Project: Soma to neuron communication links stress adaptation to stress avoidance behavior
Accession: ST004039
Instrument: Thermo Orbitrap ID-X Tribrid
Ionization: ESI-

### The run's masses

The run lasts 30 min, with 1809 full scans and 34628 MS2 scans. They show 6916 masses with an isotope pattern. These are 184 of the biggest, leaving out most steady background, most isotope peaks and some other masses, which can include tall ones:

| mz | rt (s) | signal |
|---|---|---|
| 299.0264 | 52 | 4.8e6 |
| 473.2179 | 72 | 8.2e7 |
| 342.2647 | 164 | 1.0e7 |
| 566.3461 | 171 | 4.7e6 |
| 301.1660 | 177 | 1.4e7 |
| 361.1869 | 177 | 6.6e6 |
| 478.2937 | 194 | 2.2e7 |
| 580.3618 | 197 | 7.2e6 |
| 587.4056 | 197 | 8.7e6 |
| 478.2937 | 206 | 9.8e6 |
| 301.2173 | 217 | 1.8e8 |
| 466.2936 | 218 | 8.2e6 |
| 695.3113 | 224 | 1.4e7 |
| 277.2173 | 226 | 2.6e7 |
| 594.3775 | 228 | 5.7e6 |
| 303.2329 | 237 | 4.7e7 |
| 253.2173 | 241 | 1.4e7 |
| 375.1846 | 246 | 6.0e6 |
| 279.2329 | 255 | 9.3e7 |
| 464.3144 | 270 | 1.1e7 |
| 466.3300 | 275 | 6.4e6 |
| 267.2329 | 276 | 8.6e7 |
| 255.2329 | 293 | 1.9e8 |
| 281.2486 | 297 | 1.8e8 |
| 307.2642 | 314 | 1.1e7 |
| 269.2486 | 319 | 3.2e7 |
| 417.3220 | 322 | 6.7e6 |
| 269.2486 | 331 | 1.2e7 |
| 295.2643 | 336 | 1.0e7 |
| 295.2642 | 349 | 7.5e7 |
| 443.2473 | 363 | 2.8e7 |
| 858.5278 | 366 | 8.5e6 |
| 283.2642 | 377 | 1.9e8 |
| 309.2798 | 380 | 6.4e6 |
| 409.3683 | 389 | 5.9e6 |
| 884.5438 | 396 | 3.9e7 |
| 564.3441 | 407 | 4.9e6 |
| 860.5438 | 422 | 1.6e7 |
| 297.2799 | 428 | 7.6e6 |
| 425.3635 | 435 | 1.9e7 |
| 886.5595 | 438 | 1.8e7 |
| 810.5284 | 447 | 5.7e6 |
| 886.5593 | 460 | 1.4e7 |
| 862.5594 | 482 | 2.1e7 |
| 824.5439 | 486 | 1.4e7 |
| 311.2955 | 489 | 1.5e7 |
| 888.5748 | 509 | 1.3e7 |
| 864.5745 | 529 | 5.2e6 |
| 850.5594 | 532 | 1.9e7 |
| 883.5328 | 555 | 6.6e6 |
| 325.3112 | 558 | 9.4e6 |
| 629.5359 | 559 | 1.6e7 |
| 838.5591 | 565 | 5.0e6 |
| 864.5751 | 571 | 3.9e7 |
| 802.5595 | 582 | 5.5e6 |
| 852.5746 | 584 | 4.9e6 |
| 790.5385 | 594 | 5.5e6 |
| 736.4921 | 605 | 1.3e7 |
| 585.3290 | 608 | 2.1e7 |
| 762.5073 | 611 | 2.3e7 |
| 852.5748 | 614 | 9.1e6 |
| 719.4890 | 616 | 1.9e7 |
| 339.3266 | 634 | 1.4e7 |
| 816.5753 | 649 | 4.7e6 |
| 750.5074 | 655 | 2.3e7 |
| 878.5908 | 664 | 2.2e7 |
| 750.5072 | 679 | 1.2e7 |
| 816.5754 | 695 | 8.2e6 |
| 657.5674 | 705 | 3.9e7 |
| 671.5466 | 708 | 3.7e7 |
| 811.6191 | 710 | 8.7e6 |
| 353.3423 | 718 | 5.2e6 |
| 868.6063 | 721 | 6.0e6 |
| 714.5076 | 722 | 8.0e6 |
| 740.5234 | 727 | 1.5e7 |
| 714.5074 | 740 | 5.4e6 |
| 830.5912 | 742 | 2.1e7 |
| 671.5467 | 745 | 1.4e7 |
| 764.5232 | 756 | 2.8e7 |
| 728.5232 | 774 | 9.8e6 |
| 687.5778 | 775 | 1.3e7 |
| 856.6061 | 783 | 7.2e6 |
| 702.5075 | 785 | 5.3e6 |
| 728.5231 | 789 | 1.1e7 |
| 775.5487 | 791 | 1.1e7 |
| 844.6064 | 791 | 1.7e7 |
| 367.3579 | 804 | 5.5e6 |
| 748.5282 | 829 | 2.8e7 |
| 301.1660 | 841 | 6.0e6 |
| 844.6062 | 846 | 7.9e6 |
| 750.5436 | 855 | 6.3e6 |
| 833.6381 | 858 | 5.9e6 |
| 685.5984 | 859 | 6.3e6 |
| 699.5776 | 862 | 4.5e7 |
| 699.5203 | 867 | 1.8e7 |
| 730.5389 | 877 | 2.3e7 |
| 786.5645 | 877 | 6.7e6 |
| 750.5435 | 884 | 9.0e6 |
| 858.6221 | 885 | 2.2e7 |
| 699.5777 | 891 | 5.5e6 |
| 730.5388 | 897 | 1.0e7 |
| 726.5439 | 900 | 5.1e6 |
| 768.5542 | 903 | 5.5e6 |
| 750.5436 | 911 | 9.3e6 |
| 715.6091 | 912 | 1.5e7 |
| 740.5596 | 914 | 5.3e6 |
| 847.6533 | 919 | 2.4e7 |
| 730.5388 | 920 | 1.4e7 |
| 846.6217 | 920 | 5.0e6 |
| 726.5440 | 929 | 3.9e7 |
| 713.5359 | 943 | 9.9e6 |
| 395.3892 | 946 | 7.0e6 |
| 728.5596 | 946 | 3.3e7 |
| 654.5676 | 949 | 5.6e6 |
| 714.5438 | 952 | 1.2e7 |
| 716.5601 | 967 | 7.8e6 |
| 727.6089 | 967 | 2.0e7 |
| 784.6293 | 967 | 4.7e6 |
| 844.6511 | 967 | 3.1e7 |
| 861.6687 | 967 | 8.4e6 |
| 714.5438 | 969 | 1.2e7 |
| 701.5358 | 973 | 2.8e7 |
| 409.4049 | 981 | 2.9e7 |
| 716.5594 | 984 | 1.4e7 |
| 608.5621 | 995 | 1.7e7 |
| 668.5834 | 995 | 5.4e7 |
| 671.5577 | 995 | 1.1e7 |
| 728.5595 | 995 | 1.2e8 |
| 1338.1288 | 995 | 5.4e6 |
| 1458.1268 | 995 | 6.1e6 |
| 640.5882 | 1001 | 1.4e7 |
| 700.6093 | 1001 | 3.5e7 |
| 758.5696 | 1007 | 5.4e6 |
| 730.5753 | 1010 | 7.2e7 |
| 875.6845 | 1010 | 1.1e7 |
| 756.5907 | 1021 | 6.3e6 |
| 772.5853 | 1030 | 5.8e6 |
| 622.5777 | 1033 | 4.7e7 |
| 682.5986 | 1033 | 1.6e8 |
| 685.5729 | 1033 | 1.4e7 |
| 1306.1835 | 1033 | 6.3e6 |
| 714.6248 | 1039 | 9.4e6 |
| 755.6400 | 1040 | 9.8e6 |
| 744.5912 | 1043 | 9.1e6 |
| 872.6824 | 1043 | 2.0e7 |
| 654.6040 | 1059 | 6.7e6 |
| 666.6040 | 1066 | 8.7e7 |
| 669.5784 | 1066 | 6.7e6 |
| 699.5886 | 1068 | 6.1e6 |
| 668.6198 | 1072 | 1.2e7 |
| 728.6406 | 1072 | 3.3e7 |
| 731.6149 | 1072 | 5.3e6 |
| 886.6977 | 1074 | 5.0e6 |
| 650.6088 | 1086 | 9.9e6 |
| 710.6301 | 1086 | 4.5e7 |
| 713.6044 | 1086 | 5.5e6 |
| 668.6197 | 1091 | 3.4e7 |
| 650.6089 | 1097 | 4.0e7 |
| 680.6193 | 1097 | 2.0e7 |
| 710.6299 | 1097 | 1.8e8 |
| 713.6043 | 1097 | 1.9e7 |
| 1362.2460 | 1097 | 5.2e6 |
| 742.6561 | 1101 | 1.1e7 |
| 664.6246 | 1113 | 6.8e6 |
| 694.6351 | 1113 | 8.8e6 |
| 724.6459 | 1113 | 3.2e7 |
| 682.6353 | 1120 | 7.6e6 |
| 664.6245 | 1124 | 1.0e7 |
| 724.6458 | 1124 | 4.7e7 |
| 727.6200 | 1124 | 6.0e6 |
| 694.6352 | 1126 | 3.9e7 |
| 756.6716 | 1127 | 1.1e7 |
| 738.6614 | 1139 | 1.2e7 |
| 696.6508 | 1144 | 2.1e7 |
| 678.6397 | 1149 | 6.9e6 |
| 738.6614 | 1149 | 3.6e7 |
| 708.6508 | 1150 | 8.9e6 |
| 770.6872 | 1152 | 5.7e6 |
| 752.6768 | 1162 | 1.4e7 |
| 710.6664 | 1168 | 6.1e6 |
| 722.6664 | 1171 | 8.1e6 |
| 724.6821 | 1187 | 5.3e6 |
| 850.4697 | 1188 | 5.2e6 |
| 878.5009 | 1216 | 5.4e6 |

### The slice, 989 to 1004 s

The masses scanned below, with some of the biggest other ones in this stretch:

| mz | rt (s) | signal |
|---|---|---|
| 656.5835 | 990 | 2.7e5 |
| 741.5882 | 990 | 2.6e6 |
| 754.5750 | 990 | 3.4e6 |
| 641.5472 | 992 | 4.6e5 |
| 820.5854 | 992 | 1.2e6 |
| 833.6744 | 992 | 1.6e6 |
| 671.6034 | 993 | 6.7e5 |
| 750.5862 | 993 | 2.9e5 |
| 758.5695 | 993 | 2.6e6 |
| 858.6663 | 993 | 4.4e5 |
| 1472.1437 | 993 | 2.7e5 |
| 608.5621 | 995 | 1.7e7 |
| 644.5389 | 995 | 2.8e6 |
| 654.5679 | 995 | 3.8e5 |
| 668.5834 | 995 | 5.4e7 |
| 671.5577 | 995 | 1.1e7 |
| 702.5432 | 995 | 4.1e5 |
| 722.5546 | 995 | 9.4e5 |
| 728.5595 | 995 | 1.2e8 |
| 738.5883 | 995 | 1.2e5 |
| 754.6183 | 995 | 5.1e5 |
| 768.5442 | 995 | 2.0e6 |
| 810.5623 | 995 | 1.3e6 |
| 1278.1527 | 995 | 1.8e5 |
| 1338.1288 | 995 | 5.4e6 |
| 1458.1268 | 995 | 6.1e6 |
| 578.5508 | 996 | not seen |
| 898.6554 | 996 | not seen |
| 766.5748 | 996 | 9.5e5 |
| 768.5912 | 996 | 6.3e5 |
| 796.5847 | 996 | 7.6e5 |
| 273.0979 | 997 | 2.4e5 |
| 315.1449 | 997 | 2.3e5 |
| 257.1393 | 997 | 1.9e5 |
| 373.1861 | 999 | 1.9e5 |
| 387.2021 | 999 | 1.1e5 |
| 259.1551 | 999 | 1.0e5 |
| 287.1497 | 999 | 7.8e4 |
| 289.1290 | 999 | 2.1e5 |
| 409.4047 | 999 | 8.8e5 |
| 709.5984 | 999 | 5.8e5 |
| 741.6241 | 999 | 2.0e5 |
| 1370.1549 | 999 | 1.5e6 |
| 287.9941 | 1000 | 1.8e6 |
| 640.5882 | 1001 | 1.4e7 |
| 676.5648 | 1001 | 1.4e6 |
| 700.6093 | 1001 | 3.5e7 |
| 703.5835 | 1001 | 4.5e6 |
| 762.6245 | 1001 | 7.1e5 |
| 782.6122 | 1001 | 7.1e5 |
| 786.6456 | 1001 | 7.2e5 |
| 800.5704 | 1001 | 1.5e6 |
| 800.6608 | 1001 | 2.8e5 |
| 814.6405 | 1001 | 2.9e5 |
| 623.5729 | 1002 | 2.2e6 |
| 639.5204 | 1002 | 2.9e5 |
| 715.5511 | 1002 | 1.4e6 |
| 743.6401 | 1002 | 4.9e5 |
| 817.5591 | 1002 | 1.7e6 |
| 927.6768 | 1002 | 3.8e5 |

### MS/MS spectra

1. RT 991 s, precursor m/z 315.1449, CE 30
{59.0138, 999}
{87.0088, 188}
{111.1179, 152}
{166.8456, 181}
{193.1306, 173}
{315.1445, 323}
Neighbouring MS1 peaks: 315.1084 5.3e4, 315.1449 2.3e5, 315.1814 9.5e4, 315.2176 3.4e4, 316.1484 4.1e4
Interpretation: Tentative composition C15H23O7-. This scan alone may not settle the call.
Assigned peaks:
59.0138 C2H3O2-
87.0088 C3H3O3-
111.1179 C8H15-
315.1445 C15H23O7- (precursor)

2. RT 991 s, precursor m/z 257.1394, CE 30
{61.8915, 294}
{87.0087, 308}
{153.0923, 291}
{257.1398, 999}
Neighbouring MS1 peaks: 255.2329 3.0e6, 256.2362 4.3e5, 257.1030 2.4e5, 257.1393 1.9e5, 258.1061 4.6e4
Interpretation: Tentative composition C13H21O5-. The spectrum may be mixed.
Assigned peaks:
87.0087 C3H3O3-
153.0923 C9H13O2-
257.1398 C13H21O5- (precursor)

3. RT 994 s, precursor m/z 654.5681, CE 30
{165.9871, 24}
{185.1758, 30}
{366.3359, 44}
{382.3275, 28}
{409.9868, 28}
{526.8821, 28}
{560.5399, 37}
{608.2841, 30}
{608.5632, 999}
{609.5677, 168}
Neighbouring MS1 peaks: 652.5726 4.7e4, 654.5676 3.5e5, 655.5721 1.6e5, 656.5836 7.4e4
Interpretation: Composition C39H76NO6-; not identified further.
Assigned peaks:
608.5632 C38H74NO4- (loss of CH2O2)

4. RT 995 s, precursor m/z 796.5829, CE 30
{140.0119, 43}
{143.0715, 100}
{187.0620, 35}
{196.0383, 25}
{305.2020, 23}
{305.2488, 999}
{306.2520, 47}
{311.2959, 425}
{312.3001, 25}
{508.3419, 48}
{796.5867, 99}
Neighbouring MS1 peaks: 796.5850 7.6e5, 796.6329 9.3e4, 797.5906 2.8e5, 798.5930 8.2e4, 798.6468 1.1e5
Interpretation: The fragments point to phosphatidylethanolamine: PE 20:0_20:3, C45H84NO8P, [M-H]-. Chain lengths come from the fragments; sn-positions and double-bond positions are open.
Assigned peaks:
140.0119 C2H7NO4P-
143.0715 C7H11O3-
305.2488 C20H33O2-
311.2959 C20H39O2-
508.3419 C25H51NO7P-
796.5867 C45H83NO8P- (precursor)

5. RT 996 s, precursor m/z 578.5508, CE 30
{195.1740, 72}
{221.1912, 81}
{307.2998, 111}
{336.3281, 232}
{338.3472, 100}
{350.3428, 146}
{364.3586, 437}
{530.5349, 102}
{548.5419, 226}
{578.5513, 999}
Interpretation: Ion C37H72NO3-, likely [M-H]- of C37H73NO3; structure open. Likely class: Sphingolipids.
Assigned peaks:
221.1912 C15H25O-
307.2998 C21H39O-
336.3281 C22H42NO-
350.3428 C23H44NO-
364.3586 C24H46NO-
548.5419 C36H70NO2- (loss of CH2O)
578.5513 C37H72NO3- (precursor)

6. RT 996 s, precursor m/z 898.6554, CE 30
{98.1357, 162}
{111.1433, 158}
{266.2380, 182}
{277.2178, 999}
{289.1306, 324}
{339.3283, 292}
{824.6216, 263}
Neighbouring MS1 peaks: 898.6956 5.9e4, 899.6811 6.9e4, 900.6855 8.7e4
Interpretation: Fragments are those of a phosphatidylcholine. Mass fits PC 18:3_22:0, C48H90NO8P, as [M+CH3COO]-. Chain lengths come from the fragments; sn-positions and double-bond positions are open.
Assigned peaks:
277.2178 C18H29O2-

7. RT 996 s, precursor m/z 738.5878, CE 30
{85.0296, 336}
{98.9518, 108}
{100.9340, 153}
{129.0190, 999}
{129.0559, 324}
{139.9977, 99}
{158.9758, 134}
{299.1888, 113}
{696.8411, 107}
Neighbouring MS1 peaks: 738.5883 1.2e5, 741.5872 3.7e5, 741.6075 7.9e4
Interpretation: No confident match or formula.

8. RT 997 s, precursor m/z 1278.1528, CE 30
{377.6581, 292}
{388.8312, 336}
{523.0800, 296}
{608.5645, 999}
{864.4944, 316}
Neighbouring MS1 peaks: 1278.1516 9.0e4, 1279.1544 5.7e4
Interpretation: Tentative composition C78H153N2O10-. This ion alone may not settle the call. Some main peaks are unassigned, so the spectrum may be mixed.

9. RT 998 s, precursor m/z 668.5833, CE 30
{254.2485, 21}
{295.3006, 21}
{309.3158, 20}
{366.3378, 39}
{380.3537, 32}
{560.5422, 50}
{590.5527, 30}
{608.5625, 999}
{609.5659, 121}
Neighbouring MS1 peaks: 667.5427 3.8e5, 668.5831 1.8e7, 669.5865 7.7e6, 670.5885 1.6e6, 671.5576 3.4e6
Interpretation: Composition C40H78NO6-; not identified further.
Assigned peaks:
560.5422 C37H70NO2-
608.5625 C38H74NO4- (loss of C2H4O2)

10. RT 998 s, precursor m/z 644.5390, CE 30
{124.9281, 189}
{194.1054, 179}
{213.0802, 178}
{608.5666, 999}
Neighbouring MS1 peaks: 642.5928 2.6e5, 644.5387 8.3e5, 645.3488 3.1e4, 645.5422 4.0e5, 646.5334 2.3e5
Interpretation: Comes out with scan 3, and together they fit one molecule, C38H75NO4, as [M+HCOO]- there and [M+Cl]- here. From this scan alone: Reads as inorganic or metal-containing ion.

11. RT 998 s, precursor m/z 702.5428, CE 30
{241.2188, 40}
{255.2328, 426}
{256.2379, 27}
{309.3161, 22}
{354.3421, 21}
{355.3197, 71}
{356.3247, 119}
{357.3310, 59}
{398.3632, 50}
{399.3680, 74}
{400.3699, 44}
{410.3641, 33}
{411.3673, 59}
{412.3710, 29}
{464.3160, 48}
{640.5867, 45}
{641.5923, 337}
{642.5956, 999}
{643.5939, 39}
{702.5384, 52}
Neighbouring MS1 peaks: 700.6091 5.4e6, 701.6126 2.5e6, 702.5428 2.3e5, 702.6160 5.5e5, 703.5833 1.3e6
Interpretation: Composition C39H77NO7P-; not identified further. This scan alone may not settle the call. Some main peaks are unassigned, so the spectrum may be mixed. The spectrum may be mixed.

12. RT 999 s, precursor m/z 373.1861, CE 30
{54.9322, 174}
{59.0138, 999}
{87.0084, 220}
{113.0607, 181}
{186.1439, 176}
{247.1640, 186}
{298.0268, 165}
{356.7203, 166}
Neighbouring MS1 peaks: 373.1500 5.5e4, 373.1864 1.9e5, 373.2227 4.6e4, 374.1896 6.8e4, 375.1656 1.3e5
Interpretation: Composition C18H29O8-; not identified further. This scan alone may not settle the call.
Assigned peaks:
59.0138 C2H3O2-
87.0084 C3H3O3-
113.0607 C6H9O2-

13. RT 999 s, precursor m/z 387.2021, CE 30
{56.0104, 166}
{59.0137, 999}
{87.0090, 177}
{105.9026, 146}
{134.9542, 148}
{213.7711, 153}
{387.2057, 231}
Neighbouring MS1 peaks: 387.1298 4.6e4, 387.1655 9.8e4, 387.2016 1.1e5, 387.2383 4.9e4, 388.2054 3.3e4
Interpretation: Tentative composition C19H31O8-. The spectrum may be mixed.
Assigned peaks:
59.0137 C2H3O2-
87.0090 C3H3O3-
387.2057 C19H31O8- (precursor)

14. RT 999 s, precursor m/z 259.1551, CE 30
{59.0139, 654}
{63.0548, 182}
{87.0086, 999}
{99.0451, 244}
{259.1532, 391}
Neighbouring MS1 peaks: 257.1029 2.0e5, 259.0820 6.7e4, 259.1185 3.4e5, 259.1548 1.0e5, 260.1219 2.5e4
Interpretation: Composition C13H23O5-; not identified further.
Assigned peaks:
59.0139 C2H3O2-
87.0086 C3H3O3-
99.0451 C5H7O2-
259.1532 C13H23O5- (precursor)

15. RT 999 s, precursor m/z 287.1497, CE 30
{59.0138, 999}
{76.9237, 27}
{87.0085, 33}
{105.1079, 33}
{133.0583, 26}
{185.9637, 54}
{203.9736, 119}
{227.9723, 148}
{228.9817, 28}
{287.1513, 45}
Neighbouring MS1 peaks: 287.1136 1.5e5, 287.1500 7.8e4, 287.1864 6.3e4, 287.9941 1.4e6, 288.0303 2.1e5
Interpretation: Tentative composition C14H23O6-. The spectrum may be mixed.
Assigned peaks:
59.0138 C2H3O2-
287.1513 C14H23O6- (precursor)

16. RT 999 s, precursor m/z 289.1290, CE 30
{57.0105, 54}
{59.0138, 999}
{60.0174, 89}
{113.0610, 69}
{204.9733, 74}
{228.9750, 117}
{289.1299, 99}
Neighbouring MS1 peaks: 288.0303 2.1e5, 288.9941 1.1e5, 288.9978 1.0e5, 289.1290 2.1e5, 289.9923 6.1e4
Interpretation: Composition C13H21O7-; not identified further. This scan alone may not settle the call. The spectrum may be mixed.
Assigned peaks:
59.0138 C2H3O2-
113.0610 C6H9O2-
289.1299 C13H21O7- (precursor)

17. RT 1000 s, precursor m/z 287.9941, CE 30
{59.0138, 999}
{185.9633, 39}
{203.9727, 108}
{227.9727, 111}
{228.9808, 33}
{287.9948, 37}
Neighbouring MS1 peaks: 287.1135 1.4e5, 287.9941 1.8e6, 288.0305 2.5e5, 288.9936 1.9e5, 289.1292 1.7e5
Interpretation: Neutral losses: C2H4O2 to 227.9727.

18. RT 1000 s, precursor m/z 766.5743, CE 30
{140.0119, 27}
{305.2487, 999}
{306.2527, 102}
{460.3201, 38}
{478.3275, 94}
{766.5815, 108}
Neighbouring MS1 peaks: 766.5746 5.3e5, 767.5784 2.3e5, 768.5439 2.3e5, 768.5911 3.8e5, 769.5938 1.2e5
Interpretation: Ion C44H81NO7P-, likely [M-H]- of C44H82NO7P; structure open. Likely class: Glycerophospholipids.
Assigned peaks:
305.2487 C20H33O2-
766.5815 C44H81NO7P- (precursor)

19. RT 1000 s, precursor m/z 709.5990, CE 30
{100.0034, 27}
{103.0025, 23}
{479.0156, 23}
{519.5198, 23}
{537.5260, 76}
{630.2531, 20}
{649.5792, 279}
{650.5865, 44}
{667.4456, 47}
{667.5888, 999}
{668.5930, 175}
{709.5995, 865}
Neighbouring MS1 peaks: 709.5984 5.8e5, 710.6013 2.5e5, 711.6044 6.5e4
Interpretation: Composition C43H81O7-; not identified further.
Assigned peaks:
537.5260 C35H69O3-
649.5792 C41H77O5- (loss of C2H4O2)
667.5888 C41H79O6- (loss of C2H2O)
709.5995 C43H81O7- (precursor)

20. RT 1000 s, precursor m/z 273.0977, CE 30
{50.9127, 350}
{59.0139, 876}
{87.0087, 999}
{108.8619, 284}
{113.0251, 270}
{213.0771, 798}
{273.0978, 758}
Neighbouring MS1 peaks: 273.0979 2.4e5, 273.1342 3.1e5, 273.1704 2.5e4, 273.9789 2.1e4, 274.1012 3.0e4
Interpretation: Composition C12H17O7-; not identified further.
Assigned peaks:
59.0139 C2H3O2-
87.0087 C3H3O3-
113.0251 C5H5O3-
213.0771 C10H13O5- (loss of C2H4O2)
273.0978 C12H17O7- (precursor)

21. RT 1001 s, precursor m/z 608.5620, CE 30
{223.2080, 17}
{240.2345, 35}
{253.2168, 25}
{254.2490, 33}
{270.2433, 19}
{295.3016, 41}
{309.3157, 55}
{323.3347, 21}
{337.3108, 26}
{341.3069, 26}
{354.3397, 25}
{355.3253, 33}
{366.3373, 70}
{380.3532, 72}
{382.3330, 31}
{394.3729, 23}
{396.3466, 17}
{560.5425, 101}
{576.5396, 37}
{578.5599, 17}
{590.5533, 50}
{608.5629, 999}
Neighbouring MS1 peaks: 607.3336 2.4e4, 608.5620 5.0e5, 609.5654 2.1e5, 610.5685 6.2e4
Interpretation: Comes out with scan 3, and together they fit one molecule, C38H75NO4, as [M+HCOO]- there and [M-H]- here. The ion is then C38H74NO4-.
Assigned peaks:
253.2168 C16H29O2-
254.2490 C16H32NO-
270.2433 C16H32NO2-
295.3016 C20H39O-
309.3157 C21H41O-
337.3108 C22H41O2-
341.3069 C21H41O3-
366.3373 C23H44NO2-
380.3532 C24H46NO2-
382.3330 C23H44NO3-
560.5425 C37H70NO2- (loss of CH4O2)
590.5533 C38H72NO3- (loss of H2O)
608.5629 C38H74NO4- (precursor)

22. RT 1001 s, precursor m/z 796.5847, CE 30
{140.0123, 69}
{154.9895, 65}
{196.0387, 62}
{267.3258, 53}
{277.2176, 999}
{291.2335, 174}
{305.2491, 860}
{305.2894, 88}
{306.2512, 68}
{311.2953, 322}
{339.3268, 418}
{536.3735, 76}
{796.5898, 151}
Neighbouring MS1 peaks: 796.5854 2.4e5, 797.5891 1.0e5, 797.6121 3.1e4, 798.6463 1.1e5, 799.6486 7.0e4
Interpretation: Level 3: PE 40:3 | C45H84NO8P | [M-H]-.
Assigned peaks:
140.0123 C2H7NO4P-
154.9895 C6H4O3P-
196.0387 C5H11NO5P-
277.2176 C18H29O2-
291.2335 C19H31O2-
305.2491 C20H33O2-
311.2953 C20H39O2-
339.3268 C22H43O2-
536.3735 C27H55NO7P-
796.5898 C45H83NO8P- (precursor)

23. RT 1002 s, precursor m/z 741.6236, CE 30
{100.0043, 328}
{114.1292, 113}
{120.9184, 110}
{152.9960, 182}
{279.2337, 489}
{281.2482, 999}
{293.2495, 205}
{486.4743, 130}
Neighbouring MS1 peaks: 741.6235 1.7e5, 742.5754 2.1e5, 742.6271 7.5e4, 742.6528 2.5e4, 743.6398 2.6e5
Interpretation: Not annotated.

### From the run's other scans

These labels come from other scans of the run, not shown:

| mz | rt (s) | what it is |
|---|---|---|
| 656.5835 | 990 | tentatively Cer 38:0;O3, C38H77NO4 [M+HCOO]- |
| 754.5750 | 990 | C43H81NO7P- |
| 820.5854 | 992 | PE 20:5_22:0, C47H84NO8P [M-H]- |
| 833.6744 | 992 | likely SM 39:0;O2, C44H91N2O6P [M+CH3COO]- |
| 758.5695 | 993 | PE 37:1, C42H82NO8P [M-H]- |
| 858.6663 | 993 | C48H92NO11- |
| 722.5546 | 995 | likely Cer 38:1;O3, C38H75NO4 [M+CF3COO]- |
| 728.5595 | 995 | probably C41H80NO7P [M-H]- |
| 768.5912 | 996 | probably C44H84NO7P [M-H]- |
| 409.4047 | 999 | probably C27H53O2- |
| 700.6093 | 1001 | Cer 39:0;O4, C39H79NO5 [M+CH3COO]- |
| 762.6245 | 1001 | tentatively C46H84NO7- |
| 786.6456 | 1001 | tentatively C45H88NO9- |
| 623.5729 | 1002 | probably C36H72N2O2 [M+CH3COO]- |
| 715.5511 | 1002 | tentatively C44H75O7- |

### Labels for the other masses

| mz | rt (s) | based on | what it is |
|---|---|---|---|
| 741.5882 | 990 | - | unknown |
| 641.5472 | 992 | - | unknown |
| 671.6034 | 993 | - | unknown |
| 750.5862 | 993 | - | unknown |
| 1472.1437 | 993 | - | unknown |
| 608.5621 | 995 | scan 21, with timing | probably [M-H]- of the molecule that gives 722.5546 (likely Cer 38:1;O3) |
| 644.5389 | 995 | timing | probably [M+Cl]- of the molecule that gives 722.5546 (likely Cer 38:1;O3) |
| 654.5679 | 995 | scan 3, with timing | probably [M+HCOO]- of the molecule that gives 722.5546 (likely Cer 38:1;O3) |
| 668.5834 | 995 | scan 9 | C40H78NO6- |
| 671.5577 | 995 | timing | probably [M+NO3]- of the molecule that gives 722.5546 (likely Cer 38:1;O3) |
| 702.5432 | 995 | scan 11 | probably C39H77NO7P- (the spectrum may be mixed) |
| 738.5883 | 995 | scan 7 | unknown |
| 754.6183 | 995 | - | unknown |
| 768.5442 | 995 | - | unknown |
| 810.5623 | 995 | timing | probably [M-H+CH3COONa]- of the molecule that gives 728.5595 (C41H80NO7P) |
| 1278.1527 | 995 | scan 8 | tentatively C78H153N2O10- (the spectrum may be mixed) |
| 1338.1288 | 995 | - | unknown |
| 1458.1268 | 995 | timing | probably [2M-H]- of the molecule that gives 728.5595 (C41H80NO7P) |
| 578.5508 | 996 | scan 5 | probably C37H73NO3 [M-H]- (not in the survey scan, so doubtful) |
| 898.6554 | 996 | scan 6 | PC 18:3_22:0, C48H90NO8P [M+CH3COO]- (not in the survey scan, so doubtful) |
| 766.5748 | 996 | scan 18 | probably C44H82NO7P [M-H]- |
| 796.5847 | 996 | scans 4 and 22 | PE 20:0_20:3, C45H84NO8P [M-H]- |
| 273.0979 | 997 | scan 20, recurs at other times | C12H17O7- (perhaps background, or a peak's tail) |
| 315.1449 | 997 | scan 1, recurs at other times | tentatively C15H23O7- (perhaps background, or a peak's tail) |
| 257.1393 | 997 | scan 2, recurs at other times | tentatively C13H21O5- (the spectrum may be mixed) (perhaps background, or a peak's tail) |
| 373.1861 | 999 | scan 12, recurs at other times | probably C18H29O8- (perhaps background, or a peak's tail) |
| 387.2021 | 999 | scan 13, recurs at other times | tentatively C19H31O8- (the spectrum may be mixed) (perhaps background, or a peak's tail) |
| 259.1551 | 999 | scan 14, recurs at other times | C13H23O5- (perhaps background, or a peak's tail) |
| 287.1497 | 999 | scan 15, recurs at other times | tentatively C14H23O6- (the spectrum may be mixed) (perhaps background, or a peak's tail) |
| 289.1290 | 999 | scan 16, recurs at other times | probably C13H21O7- (the spectrum may be mixed) (perhaps background, or a peak's tail) |
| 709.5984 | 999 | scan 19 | C43H81O7- |
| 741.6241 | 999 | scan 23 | unknown |
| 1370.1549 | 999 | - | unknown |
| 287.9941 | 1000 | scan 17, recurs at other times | unknown (perhaps background, or a peak's tail) |
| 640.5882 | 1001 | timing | probably [M-H]- of the molecule that gives 700.6093 (Cer 39:0;O4) |
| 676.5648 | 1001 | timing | probably [M+Cl]- of the molecule that gives 700.6093 (Cer 39:0;O4) |
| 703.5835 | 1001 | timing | probably [M+NO3]- of the molecule that gives 700.6093 (Cer 39:0;O4) |
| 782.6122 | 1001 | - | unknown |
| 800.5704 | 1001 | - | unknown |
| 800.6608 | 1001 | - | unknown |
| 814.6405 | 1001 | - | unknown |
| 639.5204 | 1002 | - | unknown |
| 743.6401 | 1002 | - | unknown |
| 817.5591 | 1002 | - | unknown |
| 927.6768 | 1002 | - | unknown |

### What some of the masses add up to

- At 995 s, 5 masses probably come from one molecule, likely Cer 38:1;O3 (C38H75NO4): 722.5546 [M+CF3COO]-, 608.5621 [M-H]-, 654.5679 [M+HCOO]-, 644.5389 [M+Cl]- and 671.5577 [M+NO3]-.
- At 995 s, 3 masses probably come from one molecule, C41H80NO7P: 728.5595 [M-H]-, 810.5623 [M-H+CH3COONa]- and 1458.1268 [2M-H]-.
- At 1001 s, 4 masses probably come from one molecule, Cer 39:0;O4 (C39H79NO5): 700.6093 [M+CH3COO]-, 640.5882 [M-H]-, 676.5648 [M+Cl]- and 703.5835 [M+NO3]-.